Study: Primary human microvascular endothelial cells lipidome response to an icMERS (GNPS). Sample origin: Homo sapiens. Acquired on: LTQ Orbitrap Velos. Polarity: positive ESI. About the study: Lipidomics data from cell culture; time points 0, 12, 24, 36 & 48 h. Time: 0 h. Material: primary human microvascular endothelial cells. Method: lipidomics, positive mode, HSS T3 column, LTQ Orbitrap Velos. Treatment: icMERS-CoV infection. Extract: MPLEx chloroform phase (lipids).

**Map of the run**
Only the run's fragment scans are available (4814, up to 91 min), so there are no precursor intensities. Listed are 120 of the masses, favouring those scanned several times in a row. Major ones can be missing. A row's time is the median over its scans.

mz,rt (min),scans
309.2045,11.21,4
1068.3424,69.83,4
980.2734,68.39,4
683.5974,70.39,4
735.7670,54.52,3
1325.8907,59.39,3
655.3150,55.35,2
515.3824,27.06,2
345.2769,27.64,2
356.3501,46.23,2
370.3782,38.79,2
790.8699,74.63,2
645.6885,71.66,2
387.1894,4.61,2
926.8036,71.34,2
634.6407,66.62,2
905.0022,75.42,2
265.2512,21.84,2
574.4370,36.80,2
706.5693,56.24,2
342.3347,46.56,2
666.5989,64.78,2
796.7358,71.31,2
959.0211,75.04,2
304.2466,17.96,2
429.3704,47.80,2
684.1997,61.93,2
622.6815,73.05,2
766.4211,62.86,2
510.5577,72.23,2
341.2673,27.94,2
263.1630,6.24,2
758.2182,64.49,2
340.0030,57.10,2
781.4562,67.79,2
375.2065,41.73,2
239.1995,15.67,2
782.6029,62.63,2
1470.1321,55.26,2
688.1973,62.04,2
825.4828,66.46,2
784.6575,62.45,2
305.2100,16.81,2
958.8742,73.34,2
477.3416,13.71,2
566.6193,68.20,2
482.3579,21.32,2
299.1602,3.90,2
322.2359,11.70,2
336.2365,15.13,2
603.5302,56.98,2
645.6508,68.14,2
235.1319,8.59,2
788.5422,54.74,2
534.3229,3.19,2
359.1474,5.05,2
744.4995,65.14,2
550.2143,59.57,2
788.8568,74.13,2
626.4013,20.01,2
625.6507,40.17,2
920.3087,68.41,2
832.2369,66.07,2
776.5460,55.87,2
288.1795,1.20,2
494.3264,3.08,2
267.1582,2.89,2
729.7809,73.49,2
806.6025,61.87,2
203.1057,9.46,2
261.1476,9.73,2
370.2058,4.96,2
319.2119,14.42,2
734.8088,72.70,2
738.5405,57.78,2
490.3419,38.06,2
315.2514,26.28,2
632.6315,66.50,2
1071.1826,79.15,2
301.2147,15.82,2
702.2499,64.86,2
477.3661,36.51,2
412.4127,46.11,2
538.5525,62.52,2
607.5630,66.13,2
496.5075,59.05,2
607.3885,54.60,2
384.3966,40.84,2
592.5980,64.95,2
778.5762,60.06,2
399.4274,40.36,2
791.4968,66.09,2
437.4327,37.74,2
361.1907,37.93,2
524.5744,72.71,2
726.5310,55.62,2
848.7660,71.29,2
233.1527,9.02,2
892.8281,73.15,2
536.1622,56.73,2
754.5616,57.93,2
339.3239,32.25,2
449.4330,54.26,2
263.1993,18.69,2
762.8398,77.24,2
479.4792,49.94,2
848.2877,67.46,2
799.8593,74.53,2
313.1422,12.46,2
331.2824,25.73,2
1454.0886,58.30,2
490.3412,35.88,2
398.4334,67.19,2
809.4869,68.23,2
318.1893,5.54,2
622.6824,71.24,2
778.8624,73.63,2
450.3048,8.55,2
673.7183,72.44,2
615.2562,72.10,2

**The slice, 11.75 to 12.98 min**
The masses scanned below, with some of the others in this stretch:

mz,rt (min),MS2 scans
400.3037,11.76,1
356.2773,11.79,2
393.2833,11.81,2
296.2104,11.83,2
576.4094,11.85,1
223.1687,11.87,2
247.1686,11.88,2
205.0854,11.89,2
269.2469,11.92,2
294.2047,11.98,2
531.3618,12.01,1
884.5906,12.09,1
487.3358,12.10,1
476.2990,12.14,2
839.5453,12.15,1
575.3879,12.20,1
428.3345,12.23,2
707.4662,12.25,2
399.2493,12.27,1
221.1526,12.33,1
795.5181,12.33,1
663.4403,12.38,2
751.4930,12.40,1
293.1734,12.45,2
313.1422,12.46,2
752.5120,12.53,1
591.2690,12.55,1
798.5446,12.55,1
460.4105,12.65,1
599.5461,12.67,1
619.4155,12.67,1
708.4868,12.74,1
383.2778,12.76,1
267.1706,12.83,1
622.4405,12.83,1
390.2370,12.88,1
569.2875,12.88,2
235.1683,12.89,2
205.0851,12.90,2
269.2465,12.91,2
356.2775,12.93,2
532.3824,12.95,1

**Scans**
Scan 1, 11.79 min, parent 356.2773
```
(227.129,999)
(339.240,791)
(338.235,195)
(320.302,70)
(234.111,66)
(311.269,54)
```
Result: Tentative composition C20H38NO4+. A better scan would help confirm this.

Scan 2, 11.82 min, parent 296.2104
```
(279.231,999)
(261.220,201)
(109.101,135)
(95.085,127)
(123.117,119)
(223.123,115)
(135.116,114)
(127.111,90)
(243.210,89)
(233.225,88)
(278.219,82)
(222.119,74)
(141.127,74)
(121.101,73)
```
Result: Low-mass fragments fit 135.116 C10H15+, 123.117 C9H15+, 121.101 C9H13+, 109.101 C8H13+, 95.085 C7H11+.

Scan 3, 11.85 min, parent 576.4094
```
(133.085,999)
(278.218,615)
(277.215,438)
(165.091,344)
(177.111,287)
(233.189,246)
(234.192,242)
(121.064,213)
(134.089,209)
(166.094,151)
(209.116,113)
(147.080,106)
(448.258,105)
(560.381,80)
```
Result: [M+NH4]+ of C30H54O9; a weak lead is Anapoe-X-114, CC(C)(C)CC(C)(C)c1ccc(OCCOCCOCCOCCOCCOCCOCCOCCO)cc1 or something close to it. Estimated probability 0.52.
Possible structures for C30H54O9 [M+NH4]+ (probability): Anapoe-X-114, CC(C)(C)CC(C)(C)c1ccc(OCCOCCOCCOCCOCCOCCOCCOCCO)cc1, p=47%; CCCCCCCCc1ccc(OCCOCCOCCOCCOCCOCCOCCOCCO)cc1, p=8%; none of these, p=45%
Fragment ions: m/z 277.215 C18H29O2+; m/z 233.189 C16H25O+; m/z 209.116 C12H17O3+; m/z 177.111 C8H17O4+; m/z 165.091 C10H13O2+; m/z 147.080 C10H11O+; m/z 133.085 C6H13O3+; m/z 121.064 C8H9O+

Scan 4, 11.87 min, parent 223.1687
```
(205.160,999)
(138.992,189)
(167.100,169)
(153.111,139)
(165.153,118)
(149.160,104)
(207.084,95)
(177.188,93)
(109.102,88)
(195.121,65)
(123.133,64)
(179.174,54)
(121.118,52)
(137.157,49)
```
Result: Tentative composition C14H23O2+. A better scan would help confirm this.

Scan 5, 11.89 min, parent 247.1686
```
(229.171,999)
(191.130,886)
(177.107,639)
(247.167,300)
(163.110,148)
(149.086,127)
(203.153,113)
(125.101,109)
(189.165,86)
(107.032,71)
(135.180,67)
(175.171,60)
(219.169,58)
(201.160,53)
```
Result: Composition C16H23O2+; not identified further. A better scan would help confirm this. Much of the strong signal is not assigned to this ion.

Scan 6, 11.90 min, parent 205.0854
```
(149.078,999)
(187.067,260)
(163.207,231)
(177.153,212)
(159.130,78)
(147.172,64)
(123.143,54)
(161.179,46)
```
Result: Tentative composition C12H13O3+. A better scan would help confirm this. Much of the strong signal is not assigned to this ion.

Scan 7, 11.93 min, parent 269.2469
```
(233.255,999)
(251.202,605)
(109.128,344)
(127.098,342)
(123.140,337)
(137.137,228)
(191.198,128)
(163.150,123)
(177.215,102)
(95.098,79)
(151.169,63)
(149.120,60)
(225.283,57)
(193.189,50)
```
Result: Composition C17H33O2+; not identified further. A better scan would help confirm this. Much of the strong signal is not assigned to this ion.

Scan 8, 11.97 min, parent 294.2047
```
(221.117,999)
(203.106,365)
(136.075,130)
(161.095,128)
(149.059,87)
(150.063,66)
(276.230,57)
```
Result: C17H28NO3+; most likely C17H24O3 as [M+NH4]+. No structure assigned. Estimated probability 0.80.
Fragment ions: m/z 221.117 C13H17O3+ loss of C4H11N; m/z 161.095 C11H13O+ loss of C6H15NO2; m/z 149.059 C9H9O2+ loss of C8H19NO

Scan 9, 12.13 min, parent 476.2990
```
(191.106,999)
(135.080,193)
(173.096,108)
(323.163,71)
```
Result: Likely CCCCOCCOCC(O)COc1ccc(C(C)(C)c2ccc(OCC3CO3)cc2)cc1 (C27H38O6, [M+NH4]+). Estimated probability 0.78.
Possible structures for C27H38O6 [M+NH4]+ (probability): CCCCOCCOCC(O)COc1ccc(C(C)(C)c2ccc(OCC3CO3)cc2)cc1, p=78%; none of these, p=22%
Fragment ions: m/z 191.106 C12H15O2+ from *C(C)(C)c1ccc(OCC2CO2)cc1; m/z 173.096 C12H13O+; m/z 135.080 C9H11O+

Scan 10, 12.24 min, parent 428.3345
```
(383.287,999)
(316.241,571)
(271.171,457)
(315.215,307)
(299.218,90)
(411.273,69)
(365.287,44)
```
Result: Composition C24H46NO5+; not identified further. A better scan would help confirm this. Much of the strong signal is not assigned to this ion.

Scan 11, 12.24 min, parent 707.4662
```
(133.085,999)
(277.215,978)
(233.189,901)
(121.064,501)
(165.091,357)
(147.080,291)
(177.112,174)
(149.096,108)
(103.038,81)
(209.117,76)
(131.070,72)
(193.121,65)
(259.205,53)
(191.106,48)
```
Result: Low-mass fragments fit 149.096 C10H13O+, 133.085 C6H13O3+, 121.064 C8H9O+, 103.038 C4H7O3+. Commonly read as 133.085 (polyethylene glycol unit), though other structures fit. Candidate ion formulas, none certain: C35H67N2O12+ 0.13.

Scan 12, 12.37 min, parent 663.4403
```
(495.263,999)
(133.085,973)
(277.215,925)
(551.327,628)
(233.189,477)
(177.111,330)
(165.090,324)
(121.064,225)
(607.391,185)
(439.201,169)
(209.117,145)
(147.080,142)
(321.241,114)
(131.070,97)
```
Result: Low-mass fragments fit 131.070 C6H11O3+. Candidate ion formulas, none certain: C33H63N2O11+ 0.09.

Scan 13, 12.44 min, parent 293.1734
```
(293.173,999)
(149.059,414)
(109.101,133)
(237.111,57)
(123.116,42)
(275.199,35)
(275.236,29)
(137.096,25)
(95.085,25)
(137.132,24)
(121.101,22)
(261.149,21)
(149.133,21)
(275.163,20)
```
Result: Composition C17H25O4+; not identified further. Estimated probability 1.00.
Fragment ions: m/z 293.173 precursor; m/z 275.163 C17H23O3+ loss of H2O; m/z 261.149 C16H21O3+ loss of CH4O; m/z 237.111 C13H17O4+ loss of C4H8; m/z 149.133 C11H17+ loss of C6H8O4; m/z 149.059 C9H9O2+ loss of C8H16O2; m/z 137.132 C10H17+ loss of C7H8O4; m/z 137.096 C9H13O+ loss of C8H12O3; m/z 123.116 C9H15+ loss of C8H10O4; m/z 121.101 C9H13+ loss of C8H12O4; m/z 109.101 C8H13+ loss of C9H12O4; m/z 95.085 C7H11+ loss of C10H14O4

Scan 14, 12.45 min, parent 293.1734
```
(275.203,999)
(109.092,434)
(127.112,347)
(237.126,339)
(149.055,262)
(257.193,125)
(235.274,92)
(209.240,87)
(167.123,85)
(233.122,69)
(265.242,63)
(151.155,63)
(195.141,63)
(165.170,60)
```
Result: Tentative composition C17H25O4+. Much of the strong signal is not assigned to this ion.

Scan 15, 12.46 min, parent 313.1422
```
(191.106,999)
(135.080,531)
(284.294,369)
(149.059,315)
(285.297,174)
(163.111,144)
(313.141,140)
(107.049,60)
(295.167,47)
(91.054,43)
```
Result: C19H21O4+; most likely C19H20O4 as [M+H]+. No structure assigned. Estimated probability 0.86.
Fragment ions: m/z 313.141 precursor; m/z 191.106 C12H15O2+ loss of C7H6O2; m/z 163.111 C11H15O+ loss of C8H6O3; m/z 149.059 C9H9O2+ loss of C10H12O2; m/z 135.080 C9H11O+ loss of C10H10O3; m/z 107.049 C7H7O+; m/z 91.054 C7H7+

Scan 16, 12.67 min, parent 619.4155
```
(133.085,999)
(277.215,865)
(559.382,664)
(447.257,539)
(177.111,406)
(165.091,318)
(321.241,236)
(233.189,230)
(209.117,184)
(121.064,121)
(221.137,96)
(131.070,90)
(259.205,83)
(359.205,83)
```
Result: Low-mass fragments fit 133.085 C6H13O3+, 131.070 C6H11O3+, 121.064 C8H9O+. Commonly read as 133.085 (polyethylene glycol unit), though other structures fit.

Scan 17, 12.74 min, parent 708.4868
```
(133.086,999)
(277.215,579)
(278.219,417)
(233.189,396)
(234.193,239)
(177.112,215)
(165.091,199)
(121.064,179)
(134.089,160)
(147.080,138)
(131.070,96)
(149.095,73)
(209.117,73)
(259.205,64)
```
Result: [M+NH4]+ of C36H66O12; a weak lead is CCCCCCCCc1ccc(OCCOCCOCCOCCOCCOCCOCCOCCOCCOCCOCCO)cc1 or something close to it. Estimated probability 0.51.
Possible structures for C36H66O12 [M+NH4]+ (probability): CCCCCCCCc1ccc(OCCOCCOCCOCCOCCOCCOCCOCCOCCOCCOCCO)cc1, p=21%; Octoxynol-11, CC(C)(C)CC(C)(C)c1ccc(OCCOCCOCCOCCOCCOCCOCCOCCOCCOCCOCCO)cc1, p=19%; none of these, p=60%
Fragment ions: m/z 277.215 C18H29O2+; m/z 259.205 C18H27O+; m/z 233.189 C16H25O+; m/z 209.117 C12H17O3+; m/z 177.112 C8H17O4+; m/z 165.091 C10H13O2+; m/z 149.095 C10H13O+; m/z 147.080 C10H11O+; m/z 133.086 C6H13O3+; m/z 131.070 C6H11O3+; m/z 121.064 C8H9O+

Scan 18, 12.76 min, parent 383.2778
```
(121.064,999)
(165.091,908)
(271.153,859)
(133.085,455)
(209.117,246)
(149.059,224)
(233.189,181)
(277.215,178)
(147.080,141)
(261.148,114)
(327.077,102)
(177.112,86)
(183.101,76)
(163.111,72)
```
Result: Likely Triton X-45(n=4), CC(C)(C)CC(C)(C)c1ccc(OCCOCCOCCOCCO)cc1 (C22H38O5, [M+H]+). Estimated probability 0.75. Class: Benzene and substituted derivatives.
Possible structures for C22H38O5 [M+H]+ (probability): Triton X-45(n=4), CC(C)(C)CC(C)(C)c1ccc(OCCOCCOCCOCCO)cc1, p=75%; none of these, p=25%
Fragment ions: m/z 277.215 C18H29O2+ from *CCOCCOc1ccc(C(C)(C)CC(C)(C)C)cc1; m/z 271.153 C14H23O5+ from *c1ccc(OCCOCCOCCOCCO)cc1; m/z 233.189 C16H25O+ from *CCOc1ccc(C(C)(C)CC(C)(C)C)cc1; m/z 209.117 C12H17O3+ loss of C10H22O2; m/z 183.101 C10H15O3+; m/z 165.091 C10H13O2+; m/z 163.111 C11H15O+; m/z 149.059 C9H9O2+; m/z 147.080 C10H11O+; m/z 121.064 C8H9O+

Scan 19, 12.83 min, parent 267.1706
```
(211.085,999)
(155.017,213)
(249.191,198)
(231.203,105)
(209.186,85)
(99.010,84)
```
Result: Composition C12H28O4P+; not identified further. A better scan would help confirm this. Much of the strong signal is not assigned to this ion.

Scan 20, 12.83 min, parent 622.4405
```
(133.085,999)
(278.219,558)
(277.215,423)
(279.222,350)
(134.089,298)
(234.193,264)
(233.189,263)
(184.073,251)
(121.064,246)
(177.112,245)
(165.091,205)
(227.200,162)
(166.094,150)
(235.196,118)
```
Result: Tentative composition C32H62NO10+. What was isolated is the M+2 isotope of that ion. Estimated probability 0.65.

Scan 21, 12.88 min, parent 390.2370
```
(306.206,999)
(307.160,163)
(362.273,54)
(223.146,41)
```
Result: Candidate ion formulas, none certain: C21H32N3O4+ 0.08.

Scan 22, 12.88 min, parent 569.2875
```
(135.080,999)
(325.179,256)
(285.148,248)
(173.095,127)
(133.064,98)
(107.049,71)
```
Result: [M+H]+ of C36H40O6; a weak lead is CC(C)(c1ccc(O)cc1)c1ccc(OCC(O)COc2ccc(C(C)(C)c3ccc(OCC4CO4)cc3)cc2)cc1 or something close to it. Estimated probability 0.51. Class: Benzene and substituted derivatives.
Fragment ions: m/z 325.179 C21H25O3+; m/z 285.148 C18H21O3+; m/z 173.095 C12H13O+; m/z 135.080 C9H11O+; m/z 133.064 C9H9O+; m/z 107.049 C7H7O+

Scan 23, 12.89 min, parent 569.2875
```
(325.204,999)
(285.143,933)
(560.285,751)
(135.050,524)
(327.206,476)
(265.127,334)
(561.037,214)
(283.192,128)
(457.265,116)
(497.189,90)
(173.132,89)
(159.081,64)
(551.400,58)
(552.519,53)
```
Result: Tentative composition C36H41O6+. A better scan would help confirm this. Much of the strong signal is not assigned to this ion.

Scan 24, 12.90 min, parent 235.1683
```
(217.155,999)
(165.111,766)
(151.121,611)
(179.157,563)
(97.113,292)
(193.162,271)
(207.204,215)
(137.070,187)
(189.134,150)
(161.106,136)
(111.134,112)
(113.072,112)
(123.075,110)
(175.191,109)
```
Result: Composition C15H23O2+; not identified further. A better scan would help confirm this. Much of the strong signal is not assigned to this ion.

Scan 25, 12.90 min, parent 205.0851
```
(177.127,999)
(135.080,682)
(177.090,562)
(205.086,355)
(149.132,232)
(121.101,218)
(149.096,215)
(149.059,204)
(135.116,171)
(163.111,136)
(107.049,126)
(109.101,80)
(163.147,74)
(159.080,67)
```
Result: Tentative composition C12H13O3+. Estimated probability 0.71.
Fragment ions: m/z 205.086 precursor; m/z 177.090 C11H13O2+ loss of CO; m/z 159.080 C11H11O+ loss of CH2O2; m/z 149.096 C10H13O+ loss of C2O2; m/z 149.059 C9H9O2+ loss of C3H4O; m/z 135.080 C9H11O+ loss of C3H2O2; m/z 121.101 C9H13+ loss of C3O3; m/z 107.049 C7H7O+ loss of C5H6O2

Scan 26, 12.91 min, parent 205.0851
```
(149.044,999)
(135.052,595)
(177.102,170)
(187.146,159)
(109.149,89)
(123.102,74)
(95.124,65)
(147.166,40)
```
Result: Tentative composition C12H13O3+. A better scan would help confirm this. Much of the strong signal is not assigned to this ion.

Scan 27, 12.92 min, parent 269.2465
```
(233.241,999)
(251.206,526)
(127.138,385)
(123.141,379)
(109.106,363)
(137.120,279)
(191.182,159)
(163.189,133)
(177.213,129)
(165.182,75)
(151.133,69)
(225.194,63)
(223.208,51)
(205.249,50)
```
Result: Composition C17H33O2+; not identified further. A better scan would help confirm this. Much of the strong signal is not assigned to this ion.

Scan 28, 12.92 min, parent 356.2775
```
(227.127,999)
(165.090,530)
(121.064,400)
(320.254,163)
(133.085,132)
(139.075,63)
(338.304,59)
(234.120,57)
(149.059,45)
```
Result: Tentatively CC(C)(C)CC(C)(C)c1ccc(OCCOCCOCCO)cc1 (C20H34O4, [M+NH4]+). Estimated probability 0.51.
Possible structures for C20H34O4 [M+NH4]+ (probability): CC(C)(C)CC(C)(C)c1ccc(OCCOCCOCCO)cc1, p=51%; CCCCCC(C)(C)c1ccc(OCCOCCOCCO)cc1, p=6%; none of these, p=43%
Fragment ions: m/z 227.127 C12H19O4+ loss of C8H19N; m/z 165.090 C10H13O2+; m/z 149.059 C9H9O2+; m/z 139.075 C8H11O2+; m/z 121.064 C8H9O+

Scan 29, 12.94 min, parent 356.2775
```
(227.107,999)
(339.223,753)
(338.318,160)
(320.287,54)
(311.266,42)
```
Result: Composition C20H38NO4+; not identified further. A better scan would help confirm this. Much of the strong signal is not assigned to this ion.

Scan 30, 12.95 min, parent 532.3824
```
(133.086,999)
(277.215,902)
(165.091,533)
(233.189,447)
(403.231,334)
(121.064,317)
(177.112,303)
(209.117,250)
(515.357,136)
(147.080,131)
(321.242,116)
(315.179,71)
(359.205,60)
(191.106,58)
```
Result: Likely CC(C)(C)CC(C)(C)c1ccc(OCCOCCOCCOCCOCCOCCOCCO)cc1 (C28H50O8, [M+NH4]+). Estimated probability 0.74. Class: Benzene and substituted derivatives.
Possible structures for C28H50O8 [M+NH4]+ (probability): CC(C)(C)CC(C)(C)c1ccc(OCCOCCOCCOCCOCCOCCOCCO)cc1, p=74%; none of these, p=26%
Fragment ions: m/z 515.357 C28H51O8+ loss of NH3; m/z 403.231 C20H35O8+ from *c1ccc(OCCOCCOCCOCCOCCOCCOCCO)cc1; m/z 359.205 C18H31O7+ loss of C10H23NO; m/z 315.179 C16H27O6+; m/z 277.215 C18H29O2+ from *CCOCCOc1ccc(C(C)(C)CC(C)(C)C)cc1; m/z 233.189 C16H25O+ from *CCOc1ccc(C(C)(C)CC(C)(C)C)cc1; m/z 209.117 C12H17O3+; m/z 191.106 C12H15O2+; m/z 165.091 C10H13O2+; m/z 147.080 C10H11O+; m/z 121.064 C8H9O+

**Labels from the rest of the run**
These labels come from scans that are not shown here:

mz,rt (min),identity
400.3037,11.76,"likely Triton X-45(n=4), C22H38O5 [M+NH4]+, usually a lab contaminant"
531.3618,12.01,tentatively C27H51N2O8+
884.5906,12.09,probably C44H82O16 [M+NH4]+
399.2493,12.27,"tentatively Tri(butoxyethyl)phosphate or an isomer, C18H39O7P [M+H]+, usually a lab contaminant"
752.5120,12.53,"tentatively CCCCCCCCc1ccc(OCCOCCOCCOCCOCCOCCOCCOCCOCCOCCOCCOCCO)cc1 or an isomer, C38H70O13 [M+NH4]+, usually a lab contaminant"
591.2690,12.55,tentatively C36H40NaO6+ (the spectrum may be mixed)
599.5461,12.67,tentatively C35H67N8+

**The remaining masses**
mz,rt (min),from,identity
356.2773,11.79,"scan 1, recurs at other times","tentatively C20H38NO4+ (perhaps background, or a peak's tail)"
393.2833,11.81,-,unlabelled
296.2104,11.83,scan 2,unlabelled
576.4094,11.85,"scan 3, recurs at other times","tentatively Anapoe-X-114 or an isomer, C30H54O9 [M+NH4]+, usually a lab contaminant (perhaps background, or a peak's tail)"
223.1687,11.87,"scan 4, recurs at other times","tentatively C14H23O2+ (perhaps background, or a peak's tail)"
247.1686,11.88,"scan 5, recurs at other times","probably C16H23O2+ (the spectrum may be mixed) (perhaps background, or a peak's tail)"
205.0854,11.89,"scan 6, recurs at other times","tentatively C12H13O3+ (the spectrum may be mixed) (perhaps background, or a peak's tail)"
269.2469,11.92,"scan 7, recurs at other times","probably C17H33O2+ (the spectrum may be mixed) (perhaps background, or a peak's tail)"
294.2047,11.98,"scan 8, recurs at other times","probably C17H24O3 [M+NH4]+ (perhaps background, or a peak's tail)"
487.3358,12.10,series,"likely a PEG-type polymer or detergent, one of a series with steps of C2H4O"
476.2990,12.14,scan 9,"likely CCCCOCCOCC(O)COc1ccc(C(C)(C)c2ccc(OCC3CO3)cc2)cc1, C27H38O6 [M+NH4]+, usually a lab contaminant"
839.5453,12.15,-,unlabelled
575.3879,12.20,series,"likely a PEG-type polymer or detergent, one of a series with steps of C2H4O"
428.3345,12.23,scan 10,probably C24H46NO5+ (the spectrum may be mixed)
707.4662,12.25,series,"likely a PEG-type polymer or detergent, one of a series with steps of C2H4O"
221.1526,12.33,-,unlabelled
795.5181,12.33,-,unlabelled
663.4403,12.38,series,"likely a PEG-type polymer or detergent, one of a series with steps of C2H4O"
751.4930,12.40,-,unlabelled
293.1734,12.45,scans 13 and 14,C17H25O4+
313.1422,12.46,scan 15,probably C19H20O4 [M+H]+
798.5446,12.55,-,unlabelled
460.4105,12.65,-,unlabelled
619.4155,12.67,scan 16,unlabelled
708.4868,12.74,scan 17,"tentatively CCCCCCCCc1ccc(OCCOCCOCCOCCOCCOCCOCCOCCOCCOCCOCCO)cc1 or an isomer, C36H66O12 [M+NH4]+, usually a lab contaminant"
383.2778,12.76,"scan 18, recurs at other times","likely Triton X-45(n=4), C22H38O5 [M+H]+, usually a lab contaminant (perhaps background, or a peak's tail)"
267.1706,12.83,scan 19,probably C12H28O4P+ (the spectrum may be mixed)
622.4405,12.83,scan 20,perhaps an isotope peak of C32H62NO10+
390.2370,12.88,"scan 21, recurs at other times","unlabelled (perhaps background, or a peak's tail)"
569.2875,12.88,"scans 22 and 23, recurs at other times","tentatively CC(C)(c1ccc(O)cc1)c1ccc(OCC(O)COc2ccc(C(C)(C)c3ccc(OCC4CO4)cc3)cc2)cc1 or an isomer, C36H40O6 [M+H]+, usually a lab contaminant (perhaps background, or a peak's tail)"
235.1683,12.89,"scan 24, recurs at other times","probably C15H23O2+ (the spectrum may be mixed) (perhaps background, or a peak's tail)"
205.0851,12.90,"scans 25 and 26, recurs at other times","tentatively C12H13O3+ (perhaps background, or a peak's tail)"
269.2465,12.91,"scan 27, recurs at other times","probably C17H33O2+ (the spectrum may be mixed) (perhaps background, or a peak's tail)"
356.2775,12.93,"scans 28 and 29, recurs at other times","tentatively CC(C)(C)CC(C)(C)c1ccc(OCCOCCOCCO)cc1, C20H34O4 [M+NH4]+, usually a lab contaminant (perhaps background, or a peak's tail)"
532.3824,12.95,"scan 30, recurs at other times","likely CC(C)(C)CC(C)(C)c1ccc(OCCOCCOCCOCCOCCOCCOCCO)cc1, C28H50O8 [M+NH4]+, usually a lab contaminant (perhaps background, or a peak's tail)"